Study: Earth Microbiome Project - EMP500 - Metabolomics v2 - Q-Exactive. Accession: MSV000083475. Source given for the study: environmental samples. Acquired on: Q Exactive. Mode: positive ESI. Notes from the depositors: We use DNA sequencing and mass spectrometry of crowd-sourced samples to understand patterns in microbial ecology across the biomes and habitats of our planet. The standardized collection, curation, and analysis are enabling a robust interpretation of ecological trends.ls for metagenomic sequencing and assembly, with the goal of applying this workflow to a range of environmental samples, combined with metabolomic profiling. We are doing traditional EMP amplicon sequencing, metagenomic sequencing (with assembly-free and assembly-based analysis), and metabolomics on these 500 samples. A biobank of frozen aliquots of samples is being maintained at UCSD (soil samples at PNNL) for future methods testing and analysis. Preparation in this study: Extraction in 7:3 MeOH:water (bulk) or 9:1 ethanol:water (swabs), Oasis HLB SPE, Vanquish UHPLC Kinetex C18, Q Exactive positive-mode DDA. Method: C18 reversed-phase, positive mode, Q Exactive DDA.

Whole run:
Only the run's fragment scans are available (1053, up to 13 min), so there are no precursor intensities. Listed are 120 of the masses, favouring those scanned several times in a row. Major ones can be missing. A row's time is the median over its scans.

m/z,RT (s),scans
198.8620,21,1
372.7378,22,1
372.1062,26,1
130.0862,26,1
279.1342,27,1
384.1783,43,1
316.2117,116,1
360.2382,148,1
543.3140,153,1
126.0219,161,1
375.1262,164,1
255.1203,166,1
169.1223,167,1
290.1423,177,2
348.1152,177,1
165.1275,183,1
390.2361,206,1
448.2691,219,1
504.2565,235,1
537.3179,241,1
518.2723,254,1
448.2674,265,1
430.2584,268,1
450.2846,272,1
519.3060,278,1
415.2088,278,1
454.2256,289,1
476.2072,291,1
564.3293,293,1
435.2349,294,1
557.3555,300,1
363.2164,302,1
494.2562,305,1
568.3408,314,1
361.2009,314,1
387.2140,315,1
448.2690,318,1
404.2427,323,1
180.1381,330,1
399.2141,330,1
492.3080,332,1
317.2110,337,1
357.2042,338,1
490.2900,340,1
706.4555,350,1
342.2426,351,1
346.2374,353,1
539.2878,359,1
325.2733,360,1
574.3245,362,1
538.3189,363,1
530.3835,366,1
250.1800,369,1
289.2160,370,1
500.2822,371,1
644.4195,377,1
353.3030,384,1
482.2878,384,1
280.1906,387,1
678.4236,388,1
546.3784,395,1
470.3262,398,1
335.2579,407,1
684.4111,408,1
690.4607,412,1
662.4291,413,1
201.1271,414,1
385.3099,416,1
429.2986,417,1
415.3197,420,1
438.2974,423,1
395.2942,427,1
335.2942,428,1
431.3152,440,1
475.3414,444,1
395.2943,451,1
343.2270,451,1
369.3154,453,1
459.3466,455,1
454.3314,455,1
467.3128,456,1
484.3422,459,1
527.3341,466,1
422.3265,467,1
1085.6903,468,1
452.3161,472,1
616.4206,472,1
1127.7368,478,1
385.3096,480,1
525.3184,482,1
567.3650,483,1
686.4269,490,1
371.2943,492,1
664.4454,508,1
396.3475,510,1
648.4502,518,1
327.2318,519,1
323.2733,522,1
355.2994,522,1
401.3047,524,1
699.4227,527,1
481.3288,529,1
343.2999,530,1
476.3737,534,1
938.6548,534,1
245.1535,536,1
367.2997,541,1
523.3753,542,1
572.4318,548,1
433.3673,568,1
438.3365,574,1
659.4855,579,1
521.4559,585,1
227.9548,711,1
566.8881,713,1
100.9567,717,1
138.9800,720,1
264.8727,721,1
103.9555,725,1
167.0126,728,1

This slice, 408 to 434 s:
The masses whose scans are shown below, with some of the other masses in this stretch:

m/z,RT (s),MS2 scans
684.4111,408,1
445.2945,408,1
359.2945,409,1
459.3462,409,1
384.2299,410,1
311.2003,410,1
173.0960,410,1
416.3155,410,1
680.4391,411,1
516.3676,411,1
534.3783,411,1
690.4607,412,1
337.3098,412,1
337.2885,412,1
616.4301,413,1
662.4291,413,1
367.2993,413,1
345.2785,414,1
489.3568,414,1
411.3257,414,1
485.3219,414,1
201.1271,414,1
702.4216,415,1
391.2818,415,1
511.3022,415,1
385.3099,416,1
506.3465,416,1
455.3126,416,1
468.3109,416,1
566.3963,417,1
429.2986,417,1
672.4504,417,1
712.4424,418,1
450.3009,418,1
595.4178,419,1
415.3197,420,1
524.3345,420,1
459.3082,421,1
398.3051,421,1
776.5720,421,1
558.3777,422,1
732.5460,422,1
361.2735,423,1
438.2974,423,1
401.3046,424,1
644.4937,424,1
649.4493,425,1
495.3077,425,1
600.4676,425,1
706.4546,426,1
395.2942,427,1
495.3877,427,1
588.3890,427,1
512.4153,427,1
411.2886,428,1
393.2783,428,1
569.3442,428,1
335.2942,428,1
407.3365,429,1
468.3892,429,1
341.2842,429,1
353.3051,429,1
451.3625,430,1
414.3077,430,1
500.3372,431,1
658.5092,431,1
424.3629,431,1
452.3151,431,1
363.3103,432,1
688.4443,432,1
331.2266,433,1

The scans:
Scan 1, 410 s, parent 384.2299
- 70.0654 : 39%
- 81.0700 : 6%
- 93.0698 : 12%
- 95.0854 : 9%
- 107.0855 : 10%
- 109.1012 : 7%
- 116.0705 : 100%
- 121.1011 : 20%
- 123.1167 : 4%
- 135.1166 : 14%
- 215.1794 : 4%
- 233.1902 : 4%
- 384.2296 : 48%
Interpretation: Tentatively the lipid NAE 20:5 (C22H35NO2, [M+K]+). Another ion of the same compound would help confirm this.
Peak assignments:
  70.0654 = C4H8N+
  81.0700 = C6H9+
  93.0698 = C7H9+
  95.0854 = C7H11+
  107.0855 = C8H11+
  109.1012 = C8H13+
  116.0705 = C5H10NO2+
  215.1794 = C16H23+
  233.1902 = C16H25O+
  384.2296 = C22H35KNO2+ (precursor)

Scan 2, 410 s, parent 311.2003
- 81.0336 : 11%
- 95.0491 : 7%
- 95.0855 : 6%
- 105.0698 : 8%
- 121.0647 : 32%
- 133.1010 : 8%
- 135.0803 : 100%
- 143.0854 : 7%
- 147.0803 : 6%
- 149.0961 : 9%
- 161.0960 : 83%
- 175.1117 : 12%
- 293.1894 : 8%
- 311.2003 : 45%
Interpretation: The ion is C21H27O2+.
Peak assignments:
  81.0336 = C5H5O+
  95.0491 = C6H7O+
  95.0855 = C7H11+
  105.0698 = C8H9+
  121.0647 = C8H9O+
  135.0803 = C9H11O+
  143.0854 = C11H11+
  147.0803 = C10H11O+
  149.0961 = C10H13O+
  161.0960 = C11H13O+
  175.1117 = C12H15O+
  293.1894 = C21H25O+
  311.2003 = C21H27O2+ (precursor)

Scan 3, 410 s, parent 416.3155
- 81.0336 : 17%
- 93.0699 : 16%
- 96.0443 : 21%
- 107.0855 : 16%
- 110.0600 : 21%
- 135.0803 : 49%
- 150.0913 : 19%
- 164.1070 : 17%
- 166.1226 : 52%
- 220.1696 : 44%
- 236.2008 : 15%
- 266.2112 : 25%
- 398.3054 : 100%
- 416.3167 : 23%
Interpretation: The ion is C26H42NO3+. Class: Prenol lipids.
Peak assignments:
  81.0336 = C5H5O+
  93.0699 = C7H9+
  96.0443 = C5H6NO+
  107.0855 = C8H11+
  110.0600 = C6H8NO+
  135.0803 = C9H11O+
  150.0913 = C9H12NO+
  164.1070 = C10H14NO+
  166.1226 = C10H16NO+
  220.1696 = C14H22NO+
  236.2008 = C15H26NO+
  266.2112 = C16H28NO2+
  398.3054 = C26H40NO2+
  416.3167 = C26H42NO3+ (precursor)

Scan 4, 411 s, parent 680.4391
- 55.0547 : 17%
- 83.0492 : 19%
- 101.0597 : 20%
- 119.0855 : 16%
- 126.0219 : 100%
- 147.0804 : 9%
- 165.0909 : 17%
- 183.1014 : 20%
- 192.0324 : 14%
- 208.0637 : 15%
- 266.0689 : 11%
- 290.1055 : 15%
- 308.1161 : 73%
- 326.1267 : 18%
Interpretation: [M+H]+ of C34H65NO10S; a weak lead is Carteriosulfonic acid C, CCCCCC=CC(O)CCCCCCCCCCCCCC(=O)OC(C)CC(O)C(O)CC(O)CCC(=O)NCCS(=O)(=O)O or something close to it.
Structure candidates for C34H65NO10S [M+H]+, most likely first:
  Carteriosulfonic acid C, CCCCCC=CC(O)CCCCCCCCCCCCCC(=O)OC(C)CC(O)C(O)CC(O)CCC(=O)NCCS(=O)(=O)O 0.32
  not listed 0.68
Peak assignments:
  55.0547 = C4H7+
  83.0492 = C5H7O+
  101.0597 = C5H9O2+
  119.0855 = C9H11+
  126.0219 = C2H8NO3S+
  147.0804 = C10H11O+
  165.0909 = C10H13O2+
  183.1014 = C10H15O3+
  192.0324 = C6H10NO4S+
  208.0637 = C7H14NO4S+
  266.0689 = C9H16NO6S+
  290.1055 = C12H20NO5S+
  308.1161 = C12H22NO6S+
  326.1267 = C12H24NO7S+

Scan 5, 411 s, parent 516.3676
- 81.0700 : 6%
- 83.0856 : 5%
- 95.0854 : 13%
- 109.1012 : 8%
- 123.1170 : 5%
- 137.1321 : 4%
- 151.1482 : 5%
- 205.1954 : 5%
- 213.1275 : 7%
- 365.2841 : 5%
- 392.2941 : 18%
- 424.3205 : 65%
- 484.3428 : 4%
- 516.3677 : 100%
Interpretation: Likely formula C31H49NO5 ([M+H]+, ion C31H50NO5+).
Peak assignments:
  81.0700 = C6H9+
  83.0856 = C6H11+
  95.0854 = C7H11+
  109.1012 = C8H13+
  137.1321 = C10H17+
  151.1482 = C11H19+
  205.1954 = C15H25+
  213.1275 = C15H17O+
  365.2841 = C26H37O+
  424.3205 = C28H42NO2+
  484.3428 = C30H46NO4+
  516.3677 = C31H50NO5+ (precursor)

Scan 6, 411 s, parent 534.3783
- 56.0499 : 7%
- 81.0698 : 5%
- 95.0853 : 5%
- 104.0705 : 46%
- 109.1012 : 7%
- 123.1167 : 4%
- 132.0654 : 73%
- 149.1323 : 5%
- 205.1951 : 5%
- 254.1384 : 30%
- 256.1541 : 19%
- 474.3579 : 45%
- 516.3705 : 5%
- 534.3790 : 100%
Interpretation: Tentative composition C31H52NO6+.
Peak assignments:
  56.0499 = C3H6N+
  81.0698 = C6H9+
  95.0853 = C7H11+
  104.0705 = C4H10NO2+
  109.1012 = C8H13+
  132.0654 = C5H10NO3+
  149.1323 = C11H17+
  205.1951 = C15H25+
  254.1384 = C13H20NO4+
  256.1541 = C13H22NO4+
  474.3579 = C29H48NO4+
  534.3790 = C31H52NO6+ (precursor)

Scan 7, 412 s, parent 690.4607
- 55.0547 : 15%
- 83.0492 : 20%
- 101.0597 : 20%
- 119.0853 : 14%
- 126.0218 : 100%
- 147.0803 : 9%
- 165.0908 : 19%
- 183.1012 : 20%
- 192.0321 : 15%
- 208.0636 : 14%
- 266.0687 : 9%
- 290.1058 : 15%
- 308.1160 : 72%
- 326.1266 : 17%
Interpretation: Candidate ion formulas, none certain: C36H68NO9S+, score 0.75. Under C36H68NO9S+: peaks explained: 326.1266 C12H24NO7S+, 308.1160 C12H22NO6S+, 290.1058 C12H20NO5S+, 266.0687 C9H16NO6S+, 208.0636 C7H14NO4S+, 192.0321 C6H10NO4S+, 183.1012 C10H15O3+, 165.0908 C10H13O2+, 147.0803 C10H11O+, 126.0218 C2H8NO3S+, 119.0853 C9H11+, 101.0597 C5H9O2+, 83.0492 C5H7O+, 55.0547 C4H7+. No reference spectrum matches.

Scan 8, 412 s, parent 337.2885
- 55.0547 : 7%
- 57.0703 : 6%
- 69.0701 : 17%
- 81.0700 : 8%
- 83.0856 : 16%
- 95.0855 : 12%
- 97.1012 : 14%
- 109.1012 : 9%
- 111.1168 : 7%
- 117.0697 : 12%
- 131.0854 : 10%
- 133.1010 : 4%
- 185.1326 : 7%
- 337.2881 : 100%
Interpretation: Tentative composition C25H37+.
Peak assignments:
  55.0547 = C4H7+
  57.0703 = C4H9+
  69.0701 = C5H9+
  81.0700 = C6H9+
  83.0856 = C6H11+
  95.0855 = C7H11+
  97.1012 = C7H13+
  109.1012 = C8H13+
  111.1168 = C8H15+
  117.0697 = C9H9+
  131.0854 = C10H11+
  185.1326 = C14H17+
  337.2881 = C25H37+ (precursor)

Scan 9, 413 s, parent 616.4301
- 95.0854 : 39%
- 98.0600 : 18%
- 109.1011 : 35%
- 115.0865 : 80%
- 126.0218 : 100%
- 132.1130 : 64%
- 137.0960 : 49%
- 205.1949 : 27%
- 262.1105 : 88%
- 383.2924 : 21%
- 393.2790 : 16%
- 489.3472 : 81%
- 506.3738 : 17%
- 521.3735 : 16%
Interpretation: Small ions: 137.0960 C9H13O+, 132.1130 C5H14N3O+, 115.0865 C5H11N2O+, 109.1011 C8H13+, 98.0600 C5H8NO+, 95.0854 C7H11+. Formula: undetermined. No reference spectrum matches.

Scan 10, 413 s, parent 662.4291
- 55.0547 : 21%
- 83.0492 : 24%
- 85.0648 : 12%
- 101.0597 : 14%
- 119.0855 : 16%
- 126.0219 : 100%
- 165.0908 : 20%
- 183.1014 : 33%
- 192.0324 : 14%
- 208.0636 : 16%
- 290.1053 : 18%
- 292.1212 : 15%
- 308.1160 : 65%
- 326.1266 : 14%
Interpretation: Appears at about the same time as scan 4, and together they fit one molecule, C34H65NO10S, as [M+H]+ there and [M+H-H2O]+ here. So this ion is probably C34H64NO9S+.
Peak assignments:
  55.0547 = C4H7+
  83.0492 = C5H7O+
  85.0648 = C5H9O+
  101.0597 = C5H9O2+
  119.0855 = C9H11+
  126.0219 = C2H8NO3S+
  165.0908 = C10H13O2+
  183.1014 = C10H15O3+
  192.0324 = C6H10NO4S+
  208.0636 = C7H14NO4S+
  290.1053 = C12H20NO5S+
  292.1212 = C12H22NO5S+
  308.1160 = C12H22NO6S+
  326.1266 = C12H24NO7S+

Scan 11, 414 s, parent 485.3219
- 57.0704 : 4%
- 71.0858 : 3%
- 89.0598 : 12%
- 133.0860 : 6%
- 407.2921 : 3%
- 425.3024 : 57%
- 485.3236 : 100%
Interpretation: Tentatively the lipid LPG O-17:0 (C23H49O8P, [M+H]+). A better scan would help confirm this.
Peak assignments:
  57.0704 = C4H9+
  71.0858 = C5H11+
  89.0598 = C4H9O2+
  407.2921 = C21H44O5P+
  425.3024 = C21H46O6P+
  485.3236 = C23H50O8P+ (precursor)

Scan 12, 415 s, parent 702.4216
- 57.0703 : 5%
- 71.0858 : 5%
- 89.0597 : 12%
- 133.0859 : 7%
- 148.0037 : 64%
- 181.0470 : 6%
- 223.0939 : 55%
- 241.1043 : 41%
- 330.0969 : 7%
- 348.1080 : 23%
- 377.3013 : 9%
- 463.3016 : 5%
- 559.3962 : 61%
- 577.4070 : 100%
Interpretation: Comes out with scan 4, and together they fit one molecule, C34H65NO10S, as [M+H]+ there and [M+Na]+ here. [M+Na]+ of C34H65NO10S; a weak lead is Carteriosulfonic acid C, CCCCCC=CC(O)CCCCCCCCCCCCCC(=O)OC(C)CC(O)C(O)CC(O)CCC(=O)NCCS(=O)(=O)O or something close to it. Another ion of the same compound would help confirm this.
Peak assignments:
  57.0703 = C4H9+
  71.0858 = C5H11+
  181.0470 = C7H10NaO4+
  223.0939 = C10H16NaO4+
  463.3016 = C25H44NaO6+
  577.4070 = C32H58NaO7+

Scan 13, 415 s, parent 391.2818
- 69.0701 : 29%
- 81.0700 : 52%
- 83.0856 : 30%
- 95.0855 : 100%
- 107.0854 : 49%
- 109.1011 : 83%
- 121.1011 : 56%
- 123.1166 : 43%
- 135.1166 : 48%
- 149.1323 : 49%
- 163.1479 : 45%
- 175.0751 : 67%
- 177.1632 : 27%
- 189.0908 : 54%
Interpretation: [2M+Na]+ of C11H20O2; a weak lead is delta-Undecalactone, CCCCCCC1CCCC(=O)O1 or something close to it. Another ion of the same compound would help confirm this.
Peak assignments:
  69.0701 = C5H9+
  81.0700 = C6H9+
  83.0856 = C6H11+
  95.0855 = C7H11+
  107.0854 = C8H11+
  109.1011 = C8H13+
  149.1323 = C11H17+
  163.1479 = C12H19+
  177.1632 = C13H21+

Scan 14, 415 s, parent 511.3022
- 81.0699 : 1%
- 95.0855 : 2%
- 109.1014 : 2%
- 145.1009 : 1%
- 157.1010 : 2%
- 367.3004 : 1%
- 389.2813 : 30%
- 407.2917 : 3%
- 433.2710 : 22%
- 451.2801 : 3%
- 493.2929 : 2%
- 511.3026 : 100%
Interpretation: Tentative composition C29H44NaO6+. Another ion of the same compound would help confirm this.
Peak assignments:
  81.0699 = C6H9+
  95.0855 = C7H11+
  109.1014 = C8H13+
  145.1009 = C11H13+
  157.1010 = C12H13+
  367.3004 = C26H39O+
  389.2813 = C26H38NaO+
  407.2917 = C26H40NaO2+
  433.2710 = C27H38NaO3+
  493.2929 = C29H42NaO5+
  511.3026 = C29H44NaO6+ (precursor)

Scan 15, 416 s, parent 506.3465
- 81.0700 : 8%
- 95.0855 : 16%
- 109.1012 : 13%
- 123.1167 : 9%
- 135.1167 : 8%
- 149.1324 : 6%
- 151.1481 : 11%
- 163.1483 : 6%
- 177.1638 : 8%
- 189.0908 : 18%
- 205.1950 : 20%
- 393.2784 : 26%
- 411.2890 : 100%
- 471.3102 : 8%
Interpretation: Likely formula C29H44O6 ([M+NH4]+, ion C29H48NO6+).
Peak assignments:
  81.0700 = C6H9+
  95.0855 = C7H11+
  109.1012 = C8H13+
  149.1324 = C11H17+
  151.1481 = C11H19+
  163.1483 = C12H19+
  177.1638 = C13H21+
  189.0908 = C12H13O2+
  205.1950 = C15H25+
  393.2784 = C27H37O2+
  411.2890 = C27H39O3+
  471.3102 = C29H43O5+

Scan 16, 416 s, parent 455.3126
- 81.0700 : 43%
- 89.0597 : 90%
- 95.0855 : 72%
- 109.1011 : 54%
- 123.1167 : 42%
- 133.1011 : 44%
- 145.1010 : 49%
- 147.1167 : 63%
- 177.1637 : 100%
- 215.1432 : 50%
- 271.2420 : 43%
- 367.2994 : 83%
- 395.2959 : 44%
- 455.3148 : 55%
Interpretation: Tentative composition C27H44NaO4+. A better scan would help confirm this.
Peak assignments:
  81.0700 = C6H9+
  95.0855 = C7H11+
  109.1011 = C8H13+
  145.1010 = C11H13+
  147.1167 = C11H15+
  177.1637 = C13H21+
  215.1432 = C15H19O+
  271.2420 = C20H31+
  367.2994 = C26H39O+
  455.3148 = C27H44NaO4+ (precursor)

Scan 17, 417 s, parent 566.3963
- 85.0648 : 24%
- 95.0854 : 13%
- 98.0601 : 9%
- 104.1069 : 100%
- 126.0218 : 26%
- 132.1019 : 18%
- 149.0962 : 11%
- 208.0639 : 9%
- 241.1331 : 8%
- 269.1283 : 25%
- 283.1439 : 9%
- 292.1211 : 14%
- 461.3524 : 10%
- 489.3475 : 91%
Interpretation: Small ions: 149.0962 C10H13O+, 132.1019 C6H14NO2+, 104.1069 C5H14NO+, 98.0601 C5H8NO+, 95.0854 C7H11+, 85.0648 C5H9O+. Possible markers: 104.1069 (choline). Candidate ion formulas, none certain: C34H52N3O4+, score 0.19. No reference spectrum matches.

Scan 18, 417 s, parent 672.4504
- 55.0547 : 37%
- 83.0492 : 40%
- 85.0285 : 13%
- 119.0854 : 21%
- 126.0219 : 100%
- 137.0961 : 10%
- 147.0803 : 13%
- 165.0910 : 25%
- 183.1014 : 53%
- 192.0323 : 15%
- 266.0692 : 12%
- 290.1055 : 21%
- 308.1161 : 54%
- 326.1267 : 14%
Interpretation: Small ions: 165.0910 C10H13O2+, 137.0961 C9H13O+, 119.0854 C9H11+, 85.0285 C4H5O2+, 83.0492 C5H7O+. Formula: undetermined. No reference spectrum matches.

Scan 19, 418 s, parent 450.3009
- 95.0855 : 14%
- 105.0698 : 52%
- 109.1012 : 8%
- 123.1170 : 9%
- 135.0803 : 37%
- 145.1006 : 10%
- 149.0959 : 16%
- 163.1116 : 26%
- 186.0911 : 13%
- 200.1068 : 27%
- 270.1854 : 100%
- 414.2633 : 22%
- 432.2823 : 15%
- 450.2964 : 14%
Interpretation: Tentative composition C29H40NO3+. Another ion of the same compound would help confirm this.
Peak assignments:
  95.0855 = C7H11+
  105.0698 = C8H9+
  109.1012 = C8H13+
  135.0803 = C9H11O+
  145.1006 = C11H13+
  149.0959 = C10H13O+
  163.1116 = C11H15O+
  186.0911 = C12H12NO+
  200.1068 = C13H14NO+
  270.1854 = C18H24NO+
  450.2964 = C29H40NO3+ (precursor)

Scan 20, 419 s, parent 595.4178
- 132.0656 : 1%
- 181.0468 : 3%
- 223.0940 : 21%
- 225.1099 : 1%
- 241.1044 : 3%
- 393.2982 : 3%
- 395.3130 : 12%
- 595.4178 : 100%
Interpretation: Likely formula C32H60O8 ([M+Na]+, ion C32H60NaO8+).
Peak assignments:
  181.0468 = C7H10NaO4+
  223.0940 = C10H16NaO4+
  225.1099 = C10H18NaO4+
  241.1044 = C10H18NaO5+
  393.2982 = C22H42NaO4+
  395.3130 = C22H44NaO4+
  595.4178 = C32H60NaO8+ (precursor)

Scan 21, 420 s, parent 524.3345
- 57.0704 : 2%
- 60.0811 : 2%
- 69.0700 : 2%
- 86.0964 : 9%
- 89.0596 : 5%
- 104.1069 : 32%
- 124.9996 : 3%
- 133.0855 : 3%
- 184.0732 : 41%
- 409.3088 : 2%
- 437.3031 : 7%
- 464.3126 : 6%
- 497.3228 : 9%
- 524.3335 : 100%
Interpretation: Likely formula C25H50NO8P ([M+H]+, ion C25H51NO8P+). Class: Glycerophospholipids.
Peak assignments:
  57.0704 = C4H9+
  60.0811 = C3H10N+
  69.0700 = C5H9+
  86.0964 = C5H12N+
  89.0596 = C4H9O2+
  104.1069 = C5H14NO+
  124.9996 = C2H6O4P+
  184.0732 = C5H15NO4P+
  409.3088 = C21H46O5P+
  437.3031 = C22H46O6P+
  464.3126 = C23H47NO6P+
  497.3228 = C24H50O8P+
  524.3335 = C25H51NO8P+ (precursor)

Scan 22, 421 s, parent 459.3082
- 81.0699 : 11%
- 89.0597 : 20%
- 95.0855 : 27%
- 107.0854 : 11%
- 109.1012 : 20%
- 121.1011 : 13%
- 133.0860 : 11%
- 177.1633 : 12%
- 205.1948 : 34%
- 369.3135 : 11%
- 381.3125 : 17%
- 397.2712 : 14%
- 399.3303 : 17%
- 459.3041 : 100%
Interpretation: Small ions: 109.1012 C8H13+, 107.0854 C8H11+, 95.0855 C7H11+, 89.0597 C4H9O2+, 81.0699 C6H9+. Possible markers: 89.0597 (polyethylene glycol unit). Formula: undetermined. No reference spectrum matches. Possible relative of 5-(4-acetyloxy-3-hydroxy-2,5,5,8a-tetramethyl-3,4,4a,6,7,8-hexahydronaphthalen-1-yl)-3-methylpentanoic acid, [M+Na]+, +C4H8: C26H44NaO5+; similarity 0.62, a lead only.

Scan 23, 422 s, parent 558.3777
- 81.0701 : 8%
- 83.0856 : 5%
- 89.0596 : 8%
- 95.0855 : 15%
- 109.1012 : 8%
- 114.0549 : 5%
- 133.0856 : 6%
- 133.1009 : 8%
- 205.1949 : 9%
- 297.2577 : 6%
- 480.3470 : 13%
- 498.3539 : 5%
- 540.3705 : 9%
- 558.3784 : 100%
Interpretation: Tentative composition C33H52NO6+. Another ion of the same compound would help confirm this.
Peak assignments:
  81.0701 = C6H9+
  83.0856 = C6H11+
  95.0855 = C7H11+
  109.1012 = C8H13+
  114.0549 = C5H8NO2+
  205.1949 = C15H25+
  297.2577 = C22H33+
  480.3470 = C31H46NO3+
  558.3784 = C33H52NO6+ (precursor)

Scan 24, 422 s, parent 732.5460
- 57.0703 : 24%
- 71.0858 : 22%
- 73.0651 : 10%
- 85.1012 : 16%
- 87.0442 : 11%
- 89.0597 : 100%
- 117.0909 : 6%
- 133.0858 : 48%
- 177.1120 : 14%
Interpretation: [M+NH4]+ of C36H74O13; a weak lead is CCCCCCCCCCCCOCCOCCOCCOCCOCCOCCOCCOCCOCCOCCOCCOCCO or something close to it.
Peak assignments:
  57.0703 = C4H9+
  71.0858 = C5H11+
  73.0651 = C4H9O+
  85.1012 = C6H13+
  87.0442 = C4H7O2+
  89.0597 = C4H9O2+
  117.0909 = C6H13O2+
  177.1120 = C8H17O4+

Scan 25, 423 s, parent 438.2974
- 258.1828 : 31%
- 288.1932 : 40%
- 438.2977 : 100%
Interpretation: Tentative composition C21H45NO6P+. Another ion of the same compound would help confirm this.

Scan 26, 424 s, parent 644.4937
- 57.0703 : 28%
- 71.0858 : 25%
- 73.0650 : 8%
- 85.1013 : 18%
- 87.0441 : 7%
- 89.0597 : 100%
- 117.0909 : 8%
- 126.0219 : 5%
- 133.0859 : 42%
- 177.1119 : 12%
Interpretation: [M+NH4]+ of C32H66O11; a weak lead is CCCCCCCCCCCCOCCOCCOCCOCCOCCOCCOCCOCCOCCOCCO or something close to it.
Peak assignments:
  57.0703 = C4H9+
  71.0858 = C5H11+
  73.0650 = C4H9O+
  85.1013 = C6H13+
  87.0441 = C4H7O2+
  89.0597 = C4H9O2+
  117.0909 = C6H13O2+
  177.1119 = C8H17O4+

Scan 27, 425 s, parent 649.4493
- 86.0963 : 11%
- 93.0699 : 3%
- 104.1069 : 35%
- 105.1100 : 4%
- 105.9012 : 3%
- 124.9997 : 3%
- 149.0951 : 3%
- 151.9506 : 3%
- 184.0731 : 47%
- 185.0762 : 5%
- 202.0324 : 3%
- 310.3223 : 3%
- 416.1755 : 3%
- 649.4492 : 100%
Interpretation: Appears at about the same time as scan 26, and together they fit one molecule, C32H66O11, as [M+NH4]+ there and [M+Na]+ here. Without that clue: Small ions: 104.1069 C5H14NO+, 93.0699 C7H9+, 86.0963 C5H12N+. Possible markers: 104.1069 (choline). Formula: undetermined. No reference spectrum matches.

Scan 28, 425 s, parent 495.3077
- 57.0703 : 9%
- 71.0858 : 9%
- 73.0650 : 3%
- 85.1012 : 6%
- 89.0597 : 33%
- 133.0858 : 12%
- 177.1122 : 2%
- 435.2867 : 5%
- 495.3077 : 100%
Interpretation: Likely formula C24H47O8P ([M+H]+, ion C24H48O8P+). Class: Glycerophospholipids. A better scan would help confirm this.
Peak assignments:
  57.0703 = C4H9+
  71.0858 = C5H11+
  73.0650 = C4H9O+
  85.1012 = C6H13+
  89.0597 = C4H9O2+
  177.1122 = C8H17O4+
  435.2867 = C22H44O6P+
  495.3077 = C24H48O8P+ (precursor)

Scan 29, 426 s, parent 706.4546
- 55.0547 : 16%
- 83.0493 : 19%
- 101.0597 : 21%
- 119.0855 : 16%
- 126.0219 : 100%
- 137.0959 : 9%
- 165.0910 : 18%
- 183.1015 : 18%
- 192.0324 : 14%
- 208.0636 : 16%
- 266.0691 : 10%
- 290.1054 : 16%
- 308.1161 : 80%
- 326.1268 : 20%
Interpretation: Candidate ion formulas, none certain: C36H68NO10S+, score 0.54. Under C36H68NO10S+: fragment formulas: 326.1268 C12H24NO7S+, 308.1161 C12H22NO6S+, 290.1054 C12H20NO5S+, 266.0691 C9H16NO6S+, 208.0636 C7H14NO4S+, 192.0324 C6H10NO4S+, 183.1015 C10H15O3+, 165.0910 C10H13O2+, 137.0959 C9H13O+, 119.0855 C9H11+, 101.0597 C5H9O2+, 83.0493 C5H7O+, 55.0547 C4H7+. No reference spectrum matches.

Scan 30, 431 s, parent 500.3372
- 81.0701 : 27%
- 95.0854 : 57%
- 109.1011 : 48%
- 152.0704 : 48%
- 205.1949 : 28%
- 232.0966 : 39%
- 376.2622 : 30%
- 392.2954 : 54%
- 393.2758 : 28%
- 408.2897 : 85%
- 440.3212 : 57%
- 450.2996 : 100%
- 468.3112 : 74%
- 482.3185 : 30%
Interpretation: Likely formula C30H45NO5 ([M+H]+, ion C30H46NO5+).
Peak assignments:
  81.0701 = C6H9+
  95.0854 = C7H11+
  109.1011 = C8H13+
  152.0704 = C8H10NO2+
  205.1949 = C15H25+
  232.0966 = C13H14NO3+
  392.2954 = C27H38NO+
  408.2897 = C27H38NO2+
  450.2996 = C29H40NO3+
  468.3112 = C29H42NO4+

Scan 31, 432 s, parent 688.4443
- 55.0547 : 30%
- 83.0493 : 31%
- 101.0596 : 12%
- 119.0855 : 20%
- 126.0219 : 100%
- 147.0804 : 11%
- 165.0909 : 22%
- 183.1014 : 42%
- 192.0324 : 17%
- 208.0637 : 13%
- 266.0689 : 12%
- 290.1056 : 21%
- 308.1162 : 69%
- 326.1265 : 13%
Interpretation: Candidate ion formulas, none certain: C36H66NO9S+, score 0.70. Under C36H66NO9S+: assigned ions: 326.1265 C12H24NO7S+, 308.1162 C12H22NO6S+, 290.1056 C12H20NO5S+, 266.0689 C9H16NO6S+, 208.0637 C7H14NO4S+, 192.0324 C6H10NO4S+, 183.1014 C10H15O3+, 165.0909 C10H13O2+, 147.0804 C10H11O+, 126.0219 C2H8NO3S+, 119.0855 C9H11+, 101.0596 C5H9O2+, 83.0493 C5H7O+, 55.0547 C4H7+. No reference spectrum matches.

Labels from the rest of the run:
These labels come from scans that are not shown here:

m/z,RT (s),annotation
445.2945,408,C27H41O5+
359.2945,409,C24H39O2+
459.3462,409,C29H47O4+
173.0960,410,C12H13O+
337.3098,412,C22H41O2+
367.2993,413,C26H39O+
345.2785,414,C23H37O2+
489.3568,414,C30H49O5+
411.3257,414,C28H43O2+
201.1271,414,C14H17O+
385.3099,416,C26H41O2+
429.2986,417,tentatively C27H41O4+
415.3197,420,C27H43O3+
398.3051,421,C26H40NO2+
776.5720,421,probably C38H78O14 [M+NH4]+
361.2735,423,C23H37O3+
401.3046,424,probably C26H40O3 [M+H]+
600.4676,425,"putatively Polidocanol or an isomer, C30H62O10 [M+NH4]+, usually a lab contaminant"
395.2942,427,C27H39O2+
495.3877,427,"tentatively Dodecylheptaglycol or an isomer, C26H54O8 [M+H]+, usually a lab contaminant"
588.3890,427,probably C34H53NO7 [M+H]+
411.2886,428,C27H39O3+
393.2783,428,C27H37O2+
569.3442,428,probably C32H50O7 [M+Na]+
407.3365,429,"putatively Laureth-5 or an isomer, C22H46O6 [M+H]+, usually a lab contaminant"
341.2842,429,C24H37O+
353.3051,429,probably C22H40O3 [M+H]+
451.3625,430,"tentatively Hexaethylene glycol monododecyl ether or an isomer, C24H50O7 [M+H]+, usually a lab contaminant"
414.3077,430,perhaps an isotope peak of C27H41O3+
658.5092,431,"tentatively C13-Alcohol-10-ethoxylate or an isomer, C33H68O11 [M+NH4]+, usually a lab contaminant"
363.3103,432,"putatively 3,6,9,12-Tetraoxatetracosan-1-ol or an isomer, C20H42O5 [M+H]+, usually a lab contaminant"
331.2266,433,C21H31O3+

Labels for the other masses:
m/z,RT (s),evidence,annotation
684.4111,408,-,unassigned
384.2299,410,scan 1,"tentatively NAE 20:5, C22H35NO2 [M+K]+"
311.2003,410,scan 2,C21H27O2+
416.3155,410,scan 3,C26H42NO3+
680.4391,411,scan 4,"tentatively Carteriosulfonic acid C or an isomer, C34H65NO10S [M+H]+"
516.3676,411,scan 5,probably C31H49NO5 [M+H]+
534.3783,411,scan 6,tentatively C31H52NO6+
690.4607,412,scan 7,unassigned
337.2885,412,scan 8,tentatively C25H37+
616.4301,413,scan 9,unassigned
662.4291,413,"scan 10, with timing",probably [M+H-H2O]+ of the molecule that gives 680.4391 (tentatively Carteriosulfonic acid C or an isomer)
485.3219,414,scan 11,"tentatively LPG O-17:0, C23H49O8P [M+H]+"
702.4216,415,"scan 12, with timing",probably [M+Na]+ of the molecule that gives 680.4391 (tentatively Carteriosulfonic acid C or an isomer)
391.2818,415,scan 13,"tentatively delta-Undecalactone or an isomer, C11H20O2 [2M+Na]+"
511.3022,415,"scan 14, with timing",probably [M+Na]+ of the molecule that gives 506.3465 (C29H44O6)
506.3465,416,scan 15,probably C29H44O6 [M+NH4]+
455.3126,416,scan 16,tentatively C27H44NaO4+
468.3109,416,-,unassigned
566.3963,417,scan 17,unassigned
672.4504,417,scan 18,unassigned
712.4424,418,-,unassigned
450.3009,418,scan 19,tentatively C29H40NO3+
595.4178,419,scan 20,probably C32H60O8 [M+Na]+
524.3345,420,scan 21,probably C25H50NO8P [M+H]+
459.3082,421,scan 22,unassigned
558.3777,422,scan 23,tentatively C33H52NO6+
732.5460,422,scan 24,"tentatively CCCCCCCCCCCCOCCOCCOCCOCCOCCOCCOCCOCCOCCOCCOCCOCCO or an isomer, C36H74O13 [M+NH4]+, usually a lab contaminant"
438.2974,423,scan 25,tentatively C21H45NO6P+
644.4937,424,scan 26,"tentatively CCCCCCCCCCCCOCCOCCOCCOCCOCCOCCOCCOCCOCCOCCO or an isomer, C32H66O11 [M+NH4]+, usually a lab contaminant"
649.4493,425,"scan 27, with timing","probably [M+Na]+ of the molecule that gives 644.4937 (tentatively CCCCCCCCCCCCOCCOCCOCCOCCOCCOCCOCCOCCOCCOCCO or an isomer), usually a lab contaminant"
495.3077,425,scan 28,probably C24H47O8P [M+H]+
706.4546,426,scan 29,unassigned
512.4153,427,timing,"probably [M+NH4]+ of the molecule that gives 495.3877 (tentatively Dodecylheptaglycol or an isomer), usually a lab contaminant"
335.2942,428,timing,probably [M+H-H2O]+ of the molecule that gives 353.3051 (C22H40O3)
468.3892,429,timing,"probably [M+NH4]+ of the molecule that gives 451.3625 (tentatively Hexaethylene glycol monododecyl ether or an isomer), usually a lab contaminant"
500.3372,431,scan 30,probably C30H45NO5 [M+H]+
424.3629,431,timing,"probably [M+NH4]+ of the molecule that gives 407.3365 (putatively Laureth-5 or an isomer), usually a lab contaminant"
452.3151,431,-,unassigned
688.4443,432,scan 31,unassigned

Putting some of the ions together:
- At 411 s, 3 masses probably come from one molecule, tentatively Carteriosulfonic acid C or an isomer (C34H65NO10S): 680.4391 [M+H]+, 702.4216 [M+Na]+ and 662.4291 [M+H-H2O]+.
- At 416 s, 2 masses probably come from one molecule, C29H44O6: 506.3465 [M+NH4]+ and 511.3022 [M+Na]+.
- At 424 s, 2 masses probably come from one molecule, tentatively CCCCCCCCCCCCOCCOCCOCCOCCOCCOCCOCCOCCOCCOCCO or an isomer (C32H66O11), usually a lab contaminant: 644.4937 [M+NH4]+ and 649.4493 [M+Na]+.
- At 427 s, 2 masses probably come from one molecule, tentatively Dodecylheptaglycol or an isomer (C26H54O8), usually a lab contaminant: 495.3877 [M+H]+ and 512.4153 [M+NH4]+.
- At 429 s, 2 masses probably come from one molecule, putatively Laureth-5 or an isomer (C22H46O6), usually a lab contaminant: 407.3365 [M+H]+ and 424.3629 [M+NH4]+.
- At 429 s, 2 masses probably come from one molecule, C22H40O3: 353.3051 [M+H]+ and 335.2942 [M+H-H2O]+.
- At 430 s, 2 masses probably come from one molecule, tentatively Hexaethylene glycol monododecyl ether or an isomer (C24H50O7), usually a lab contaminant: 451.3625 [M+H]+ and 468.3892 [M+NH4]+.